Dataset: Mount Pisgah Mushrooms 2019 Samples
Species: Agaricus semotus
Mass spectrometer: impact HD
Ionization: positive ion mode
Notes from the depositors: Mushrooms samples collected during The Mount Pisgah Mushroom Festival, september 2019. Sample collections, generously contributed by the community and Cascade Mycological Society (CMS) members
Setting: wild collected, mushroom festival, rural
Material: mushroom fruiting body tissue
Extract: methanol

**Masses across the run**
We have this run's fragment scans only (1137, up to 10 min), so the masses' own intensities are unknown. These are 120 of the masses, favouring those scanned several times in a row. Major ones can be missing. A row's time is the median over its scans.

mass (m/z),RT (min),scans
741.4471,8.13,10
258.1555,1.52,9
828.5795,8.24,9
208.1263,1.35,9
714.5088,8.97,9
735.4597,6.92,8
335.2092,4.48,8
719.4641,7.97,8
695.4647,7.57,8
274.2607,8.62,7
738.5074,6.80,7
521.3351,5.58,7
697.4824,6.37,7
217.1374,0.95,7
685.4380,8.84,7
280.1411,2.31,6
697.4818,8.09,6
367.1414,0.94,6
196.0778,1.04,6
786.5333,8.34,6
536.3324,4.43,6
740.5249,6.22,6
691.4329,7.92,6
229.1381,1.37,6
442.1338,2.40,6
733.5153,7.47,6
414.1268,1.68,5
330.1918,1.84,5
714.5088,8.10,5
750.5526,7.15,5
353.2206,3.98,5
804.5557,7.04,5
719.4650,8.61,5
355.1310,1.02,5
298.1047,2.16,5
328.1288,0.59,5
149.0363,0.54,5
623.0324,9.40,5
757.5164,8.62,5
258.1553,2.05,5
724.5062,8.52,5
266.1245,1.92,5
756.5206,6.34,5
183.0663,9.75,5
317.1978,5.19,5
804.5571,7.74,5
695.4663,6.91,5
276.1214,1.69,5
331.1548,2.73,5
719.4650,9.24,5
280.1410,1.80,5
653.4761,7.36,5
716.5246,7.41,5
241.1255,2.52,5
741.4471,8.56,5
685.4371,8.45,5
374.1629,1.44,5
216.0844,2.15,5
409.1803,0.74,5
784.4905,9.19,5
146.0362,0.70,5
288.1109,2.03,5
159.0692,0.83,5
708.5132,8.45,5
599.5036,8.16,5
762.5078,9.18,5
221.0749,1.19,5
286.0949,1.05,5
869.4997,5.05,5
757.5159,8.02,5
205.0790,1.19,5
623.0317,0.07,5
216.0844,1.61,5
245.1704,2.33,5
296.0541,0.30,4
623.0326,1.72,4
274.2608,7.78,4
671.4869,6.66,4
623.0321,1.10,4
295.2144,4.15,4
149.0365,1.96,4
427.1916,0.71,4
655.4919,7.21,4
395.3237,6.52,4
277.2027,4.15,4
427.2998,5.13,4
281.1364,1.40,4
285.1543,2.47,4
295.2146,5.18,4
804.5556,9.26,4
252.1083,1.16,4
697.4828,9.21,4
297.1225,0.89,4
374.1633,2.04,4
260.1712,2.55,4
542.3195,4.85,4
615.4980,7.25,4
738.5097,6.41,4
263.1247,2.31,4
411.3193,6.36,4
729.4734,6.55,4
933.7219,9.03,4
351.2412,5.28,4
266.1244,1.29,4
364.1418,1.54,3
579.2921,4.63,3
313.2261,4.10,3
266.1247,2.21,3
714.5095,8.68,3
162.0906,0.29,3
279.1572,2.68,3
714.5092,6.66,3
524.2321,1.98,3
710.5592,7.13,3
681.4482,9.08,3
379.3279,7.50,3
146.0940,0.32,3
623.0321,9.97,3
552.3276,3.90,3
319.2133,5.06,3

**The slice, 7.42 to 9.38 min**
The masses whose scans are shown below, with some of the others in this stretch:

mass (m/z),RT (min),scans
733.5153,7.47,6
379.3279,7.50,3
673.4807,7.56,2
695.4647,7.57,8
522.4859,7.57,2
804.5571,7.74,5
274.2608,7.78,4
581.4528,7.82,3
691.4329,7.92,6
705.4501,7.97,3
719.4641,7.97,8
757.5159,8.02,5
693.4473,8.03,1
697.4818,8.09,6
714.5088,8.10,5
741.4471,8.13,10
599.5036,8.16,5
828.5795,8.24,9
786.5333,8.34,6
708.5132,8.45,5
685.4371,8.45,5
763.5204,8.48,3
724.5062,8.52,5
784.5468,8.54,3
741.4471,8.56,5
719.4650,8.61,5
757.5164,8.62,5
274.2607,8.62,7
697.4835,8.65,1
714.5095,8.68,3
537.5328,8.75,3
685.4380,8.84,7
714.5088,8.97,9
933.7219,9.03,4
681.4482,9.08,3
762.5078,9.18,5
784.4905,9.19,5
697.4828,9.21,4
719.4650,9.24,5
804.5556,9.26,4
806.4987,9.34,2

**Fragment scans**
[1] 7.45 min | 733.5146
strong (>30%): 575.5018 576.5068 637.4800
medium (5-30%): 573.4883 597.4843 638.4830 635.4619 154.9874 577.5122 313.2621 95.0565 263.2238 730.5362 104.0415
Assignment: Tentative formulas, best first: C38H74N2O9P+, score 0.09.

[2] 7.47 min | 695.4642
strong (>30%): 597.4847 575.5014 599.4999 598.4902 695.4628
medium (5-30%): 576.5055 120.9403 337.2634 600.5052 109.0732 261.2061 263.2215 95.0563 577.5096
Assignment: Probably PA 34:2, C37H69O8P, as [M+Na]+. A better scan would help confirm this. Confidence 0.81.
Assigned peaks:
  695.4628 C37H69NaO8P+ (precursor)
  599.4999 C37H68NaO4+ loss of HO4P
  597.4847 C37H66NaO4+ loss of H3PO4
  575.5014 C35H68NaO4+
  263.2215 C14H31O4+
  261.2061 C14H29O4+

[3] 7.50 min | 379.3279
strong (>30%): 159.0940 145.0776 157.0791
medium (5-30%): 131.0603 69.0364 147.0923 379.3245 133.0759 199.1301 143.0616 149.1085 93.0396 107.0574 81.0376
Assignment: By mass alone: 133.0759 C8H9N2+, 131.0603 C8H7N2+.

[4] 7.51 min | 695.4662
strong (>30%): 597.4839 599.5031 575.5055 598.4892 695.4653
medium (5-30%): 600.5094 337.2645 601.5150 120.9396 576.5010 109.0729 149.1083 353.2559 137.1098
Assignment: Probably PA 34:2, C37H69O8P, as [M+Na]+. A better scan would help confirm this. Confidence 0.79.
Assigned peaks:
  695.4653 C37H69NaO8P+ (precursor)
  599.5031 C37H68NaO4+ loss of HO4P
  597.4839 C37H66NaO4+ loss of H3PO4

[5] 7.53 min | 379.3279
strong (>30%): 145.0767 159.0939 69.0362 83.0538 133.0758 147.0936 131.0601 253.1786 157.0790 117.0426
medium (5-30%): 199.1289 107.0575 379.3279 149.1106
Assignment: By mass alone: 133.0758 C8H9N2+, 131.0601 C8H7N2+.

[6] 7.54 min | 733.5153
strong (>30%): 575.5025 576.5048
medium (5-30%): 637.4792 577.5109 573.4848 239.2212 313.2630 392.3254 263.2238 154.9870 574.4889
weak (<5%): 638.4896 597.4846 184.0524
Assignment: Tentative formulas, best first: C38H74N2O9P+, score 0.15.

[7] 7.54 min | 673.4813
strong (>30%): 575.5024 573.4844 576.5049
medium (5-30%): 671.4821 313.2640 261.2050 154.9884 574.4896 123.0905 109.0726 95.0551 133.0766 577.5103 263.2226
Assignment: Elutes with scan 2, and together they fit one molecule, C37H69O8P, as [M+Na]+ there and [M+H]+ here. So this ion is probably C37H70O8P+.
Assigned peaks:
  575.5024 C37H67O4+ loss of H3PO4
  263.2226 C14H31O4+
  261.2050 C14H29O4+
  154.9884 C6H4O3P+

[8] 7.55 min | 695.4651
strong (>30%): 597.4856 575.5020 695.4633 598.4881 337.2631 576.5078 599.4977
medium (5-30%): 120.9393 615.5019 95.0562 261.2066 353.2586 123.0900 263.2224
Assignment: Probably PA 34:2, C37H69O8P, as [M+Na]+. Confidence 0.87.
Assigned peaks:
  695.4633 C37H69NaO8P+ (precursor)
  599.4977 C37H68NaO4+ loss of HO4P
  597.4856 C37H66NaO4+ loss of H3PO4
  575.5020 C35H68NaO4+
  263.2224 C14H31O4+
  261.2066 C14H29O4+

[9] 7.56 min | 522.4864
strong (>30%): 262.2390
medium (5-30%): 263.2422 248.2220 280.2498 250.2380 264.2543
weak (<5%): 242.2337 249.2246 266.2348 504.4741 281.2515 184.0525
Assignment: Tentative formulas, best first: C33H64NO3+, score 0.64. The first would be C33H63NO3 as [M+H]+. If C33H64NO3+: fragments: 262.2390 C14H32NO3+, 248.2220 C13H30NO3+.

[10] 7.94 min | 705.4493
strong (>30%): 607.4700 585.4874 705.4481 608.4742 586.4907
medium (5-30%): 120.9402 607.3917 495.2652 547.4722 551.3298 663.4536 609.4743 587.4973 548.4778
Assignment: Probably PA 35:4, C38H67O8P, as [M+Na]+. Confidence 0.85.
Assigned peaks:
  607.4700 C38H64NaO4+ loss of H3PO4
  585.4874 C36H66NaO4+

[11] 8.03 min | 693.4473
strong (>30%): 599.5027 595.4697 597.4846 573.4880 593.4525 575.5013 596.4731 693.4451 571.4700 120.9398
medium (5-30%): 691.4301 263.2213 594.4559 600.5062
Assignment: Composition C37H67NaO8P+; not identified further.

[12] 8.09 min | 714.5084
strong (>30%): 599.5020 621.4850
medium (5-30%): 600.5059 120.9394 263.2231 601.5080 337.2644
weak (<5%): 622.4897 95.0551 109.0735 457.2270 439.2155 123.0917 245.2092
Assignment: Tentative composition C39H73NO8P+. Confidence 0.81. Class: Glycerophospholipids. This ion alone may not settle the call.
Assigned peaks:
  621.4850 C34H70O7P+ loss of C5H3NO
  263.2231 C14H31O4+

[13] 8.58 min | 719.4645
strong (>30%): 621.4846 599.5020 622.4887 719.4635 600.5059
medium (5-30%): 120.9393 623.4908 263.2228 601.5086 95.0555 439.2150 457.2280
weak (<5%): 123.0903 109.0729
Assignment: A weak lead: PA 36:4, C39H69O8P, [M+Na]+. Confidence 0.51.
Assigned peaks:
  719.4635 C39H69NaO8P+ (precursor)
  621.4846 C39H66NaO4+ loss of H3PO4
  599.5020 C37H68NaO4+
  263.2228 C14H31O4+

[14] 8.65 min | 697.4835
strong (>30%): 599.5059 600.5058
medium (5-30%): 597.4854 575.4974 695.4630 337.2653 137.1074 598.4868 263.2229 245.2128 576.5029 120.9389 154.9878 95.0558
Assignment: Comes out with scan 13, and the two masses fit one molecule, C39H69O8P, as [M+Na]+ there and [M+H]+ here. The ion is then C39H70O8P+.
Assigned peaks:
  599.5059 C39H67O4+ loss of H3PO4
  597.4854 C39H65O4+
  263.2229 C14H31O4+

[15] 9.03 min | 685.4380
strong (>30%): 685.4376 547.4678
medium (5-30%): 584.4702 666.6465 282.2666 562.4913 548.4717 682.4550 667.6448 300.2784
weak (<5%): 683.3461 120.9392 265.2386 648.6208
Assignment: No confident match or formula.

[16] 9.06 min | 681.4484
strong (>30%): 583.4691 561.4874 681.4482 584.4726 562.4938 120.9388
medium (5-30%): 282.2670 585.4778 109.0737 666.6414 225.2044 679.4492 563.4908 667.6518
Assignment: [M+Na]+ of PA 33:2, C36H67O8P. Confidence 0.92.
Assigned peaks:
  681.4482 C36H67NaO8P+ (precursor)
  583.4691 C36H64NaO4+ loss of H3PO4
  561.4874 C34H66NaO4+

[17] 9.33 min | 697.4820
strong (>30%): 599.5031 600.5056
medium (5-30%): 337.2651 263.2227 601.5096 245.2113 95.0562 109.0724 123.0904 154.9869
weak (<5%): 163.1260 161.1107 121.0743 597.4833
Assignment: C39H70O8P+; most likely C39H69O8P as [M+H]+. No structure assigned. Confidence 0.94. Class: Glycerophospholipids.
Assigned peaks:
  599.5031 C39H67O4+ loss of H3PO4
  263.2227 C14H31O4+
  245.2113 C14H29O3+

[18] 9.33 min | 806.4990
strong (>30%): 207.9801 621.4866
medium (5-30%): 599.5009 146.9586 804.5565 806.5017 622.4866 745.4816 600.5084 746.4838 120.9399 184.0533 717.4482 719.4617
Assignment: Lipid: PS 38:7 (C44H72NO10P, [M+H]+). Only the total of carbons and double bonds is known.
Assigned peaks:
  806.5017 C44H73NO10P+ (precursor)
  745.4816 C43H70O8P+ loss of CH3NO2
  719.4617 C41H68O8P+ loss of C3H5NO2
  717.4482 C41H66O8P+ loss of C3H7NO2
  599.5009 C39H67O4+

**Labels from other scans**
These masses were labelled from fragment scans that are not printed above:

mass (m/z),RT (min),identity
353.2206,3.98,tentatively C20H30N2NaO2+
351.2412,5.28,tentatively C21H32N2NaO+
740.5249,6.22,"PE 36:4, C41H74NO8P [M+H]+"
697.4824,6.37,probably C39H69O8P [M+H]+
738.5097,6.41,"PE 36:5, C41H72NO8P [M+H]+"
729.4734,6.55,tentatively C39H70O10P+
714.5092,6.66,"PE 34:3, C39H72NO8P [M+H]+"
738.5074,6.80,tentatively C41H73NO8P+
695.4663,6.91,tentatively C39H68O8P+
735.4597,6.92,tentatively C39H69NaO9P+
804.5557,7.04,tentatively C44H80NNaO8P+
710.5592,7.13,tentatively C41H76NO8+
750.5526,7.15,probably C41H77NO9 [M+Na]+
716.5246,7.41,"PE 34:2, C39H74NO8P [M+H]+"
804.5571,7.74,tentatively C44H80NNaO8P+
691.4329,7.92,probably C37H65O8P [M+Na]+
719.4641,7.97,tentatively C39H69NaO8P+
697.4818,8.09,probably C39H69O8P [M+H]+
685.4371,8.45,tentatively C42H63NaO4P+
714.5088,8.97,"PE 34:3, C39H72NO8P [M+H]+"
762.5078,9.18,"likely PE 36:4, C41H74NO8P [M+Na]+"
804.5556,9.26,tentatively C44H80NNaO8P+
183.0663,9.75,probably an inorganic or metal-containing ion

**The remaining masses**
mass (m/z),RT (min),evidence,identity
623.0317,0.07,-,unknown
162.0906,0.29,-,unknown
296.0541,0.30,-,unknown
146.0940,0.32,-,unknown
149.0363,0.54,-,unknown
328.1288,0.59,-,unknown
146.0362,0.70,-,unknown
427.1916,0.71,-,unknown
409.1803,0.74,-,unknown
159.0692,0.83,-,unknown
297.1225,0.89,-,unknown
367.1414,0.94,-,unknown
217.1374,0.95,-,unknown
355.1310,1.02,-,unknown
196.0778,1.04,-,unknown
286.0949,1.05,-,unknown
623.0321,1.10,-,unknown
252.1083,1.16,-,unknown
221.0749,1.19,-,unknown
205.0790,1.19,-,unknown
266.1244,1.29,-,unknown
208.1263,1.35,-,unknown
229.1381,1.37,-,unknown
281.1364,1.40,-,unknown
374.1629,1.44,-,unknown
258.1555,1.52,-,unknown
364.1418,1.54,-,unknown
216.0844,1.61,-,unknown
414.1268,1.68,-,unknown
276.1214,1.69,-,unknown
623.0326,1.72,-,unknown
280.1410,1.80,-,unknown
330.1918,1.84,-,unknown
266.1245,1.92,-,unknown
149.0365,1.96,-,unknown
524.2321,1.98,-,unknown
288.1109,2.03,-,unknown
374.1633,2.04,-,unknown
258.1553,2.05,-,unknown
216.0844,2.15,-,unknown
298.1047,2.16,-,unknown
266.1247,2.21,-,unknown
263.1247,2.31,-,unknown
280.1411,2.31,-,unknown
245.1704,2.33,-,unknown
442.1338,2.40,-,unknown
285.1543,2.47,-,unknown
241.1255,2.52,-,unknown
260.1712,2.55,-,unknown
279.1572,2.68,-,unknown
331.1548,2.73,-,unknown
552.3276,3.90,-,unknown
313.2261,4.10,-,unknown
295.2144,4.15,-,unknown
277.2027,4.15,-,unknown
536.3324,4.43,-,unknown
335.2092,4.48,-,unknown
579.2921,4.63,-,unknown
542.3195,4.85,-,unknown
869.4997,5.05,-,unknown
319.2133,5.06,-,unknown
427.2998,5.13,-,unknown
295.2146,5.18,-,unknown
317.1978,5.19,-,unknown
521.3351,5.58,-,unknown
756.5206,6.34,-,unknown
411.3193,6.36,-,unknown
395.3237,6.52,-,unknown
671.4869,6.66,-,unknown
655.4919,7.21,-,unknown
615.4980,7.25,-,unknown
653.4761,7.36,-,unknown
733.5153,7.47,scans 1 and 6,unknown
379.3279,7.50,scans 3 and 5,unknown
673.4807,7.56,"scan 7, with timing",probably [M+H]+ of the molecule that gives 695.4647 (likely PA 34:2)
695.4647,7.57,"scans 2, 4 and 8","likely PA 34:2, C37H69O8P [M+Na]+"
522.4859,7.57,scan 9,unknown
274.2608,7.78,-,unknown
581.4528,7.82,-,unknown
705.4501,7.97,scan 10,"likely PA 35:4, C38H67O8P [M+Na]+"
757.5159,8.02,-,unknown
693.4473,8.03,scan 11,probably C37H67NaO8P+
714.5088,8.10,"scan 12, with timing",probably [M+NH4]+ of the molecule that gives 697.4818 (C39H69O8P)
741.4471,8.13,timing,probably [M+2Na-H]+ of the molecule that gives 697.4818 (C39H69O8P)
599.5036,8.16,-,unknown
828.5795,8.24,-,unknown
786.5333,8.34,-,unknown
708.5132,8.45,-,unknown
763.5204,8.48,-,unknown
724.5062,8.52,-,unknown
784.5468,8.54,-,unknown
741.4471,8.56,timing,probably [M+2Na-H]+ of the molecule that gives 719.4650 (tentatively PA 36:4)
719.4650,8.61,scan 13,"tentatively PA 36:4, C39H69O8P [M+Na]+"
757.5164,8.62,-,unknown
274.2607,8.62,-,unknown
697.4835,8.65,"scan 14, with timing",probably [M+H]+ of the molecule that gives 719.4650 (tentatively PA 36:4)
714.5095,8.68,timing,probably [M+NH4]+ of the molecule that gives 719.4650 (tentatively PA 36:4)
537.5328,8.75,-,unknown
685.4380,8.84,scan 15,unknown
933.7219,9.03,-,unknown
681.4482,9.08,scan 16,"PA 33:2, C36H67O8P [M+Na]+"
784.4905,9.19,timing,probably [M+2Na-H]+ of the molecule that gives 762.5078 (likely PE 36:4)
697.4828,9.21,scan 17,probably C39H69O8P [M+H]+
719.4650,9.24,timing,probably [M+Na]+ of the molecule that gives 697.4828 (C39H69O8P)
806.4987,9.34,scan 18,"PS 38:7, C44H72NO10P [M+H]+"
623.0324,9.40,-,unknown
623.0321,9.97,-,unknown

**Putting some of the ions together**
- At 7.57 min, 2 masses probably come from one molecule, likely PA 34:2 (C37H69O8P): 695.4647 [M+Na]+ and 673.4807 [M+H]+.
- At 8.09 min, 3 masses probably come from one molecule, C39H69O8P: 697.4818 [M+H]+, 714.5088 [M+NH4]+ and 741.4471 [M+2Na-H]+.
- At 8.61 min, 4 masses probably come from one molecule, tentatively PA 36:4 (C39H69O8P): 719.4650 [M+Na]+, 697.4835 [M+H]+, 714.5095 [M+NH4]+ and 741.4471 [M+2Na-H]+.
- At 9.18 min, 2 masses probably come from one molecule, likely PE 36:4 (C41H74NO8P): 762.5078 [M+Na]+ and 784.4905 [M+2Na-H]+.
- At 9.21 min, 2 masses probably come from one molecule, C39H69O8P: 697.4828 [M+H]+ and 719.4650 [M+Na]+.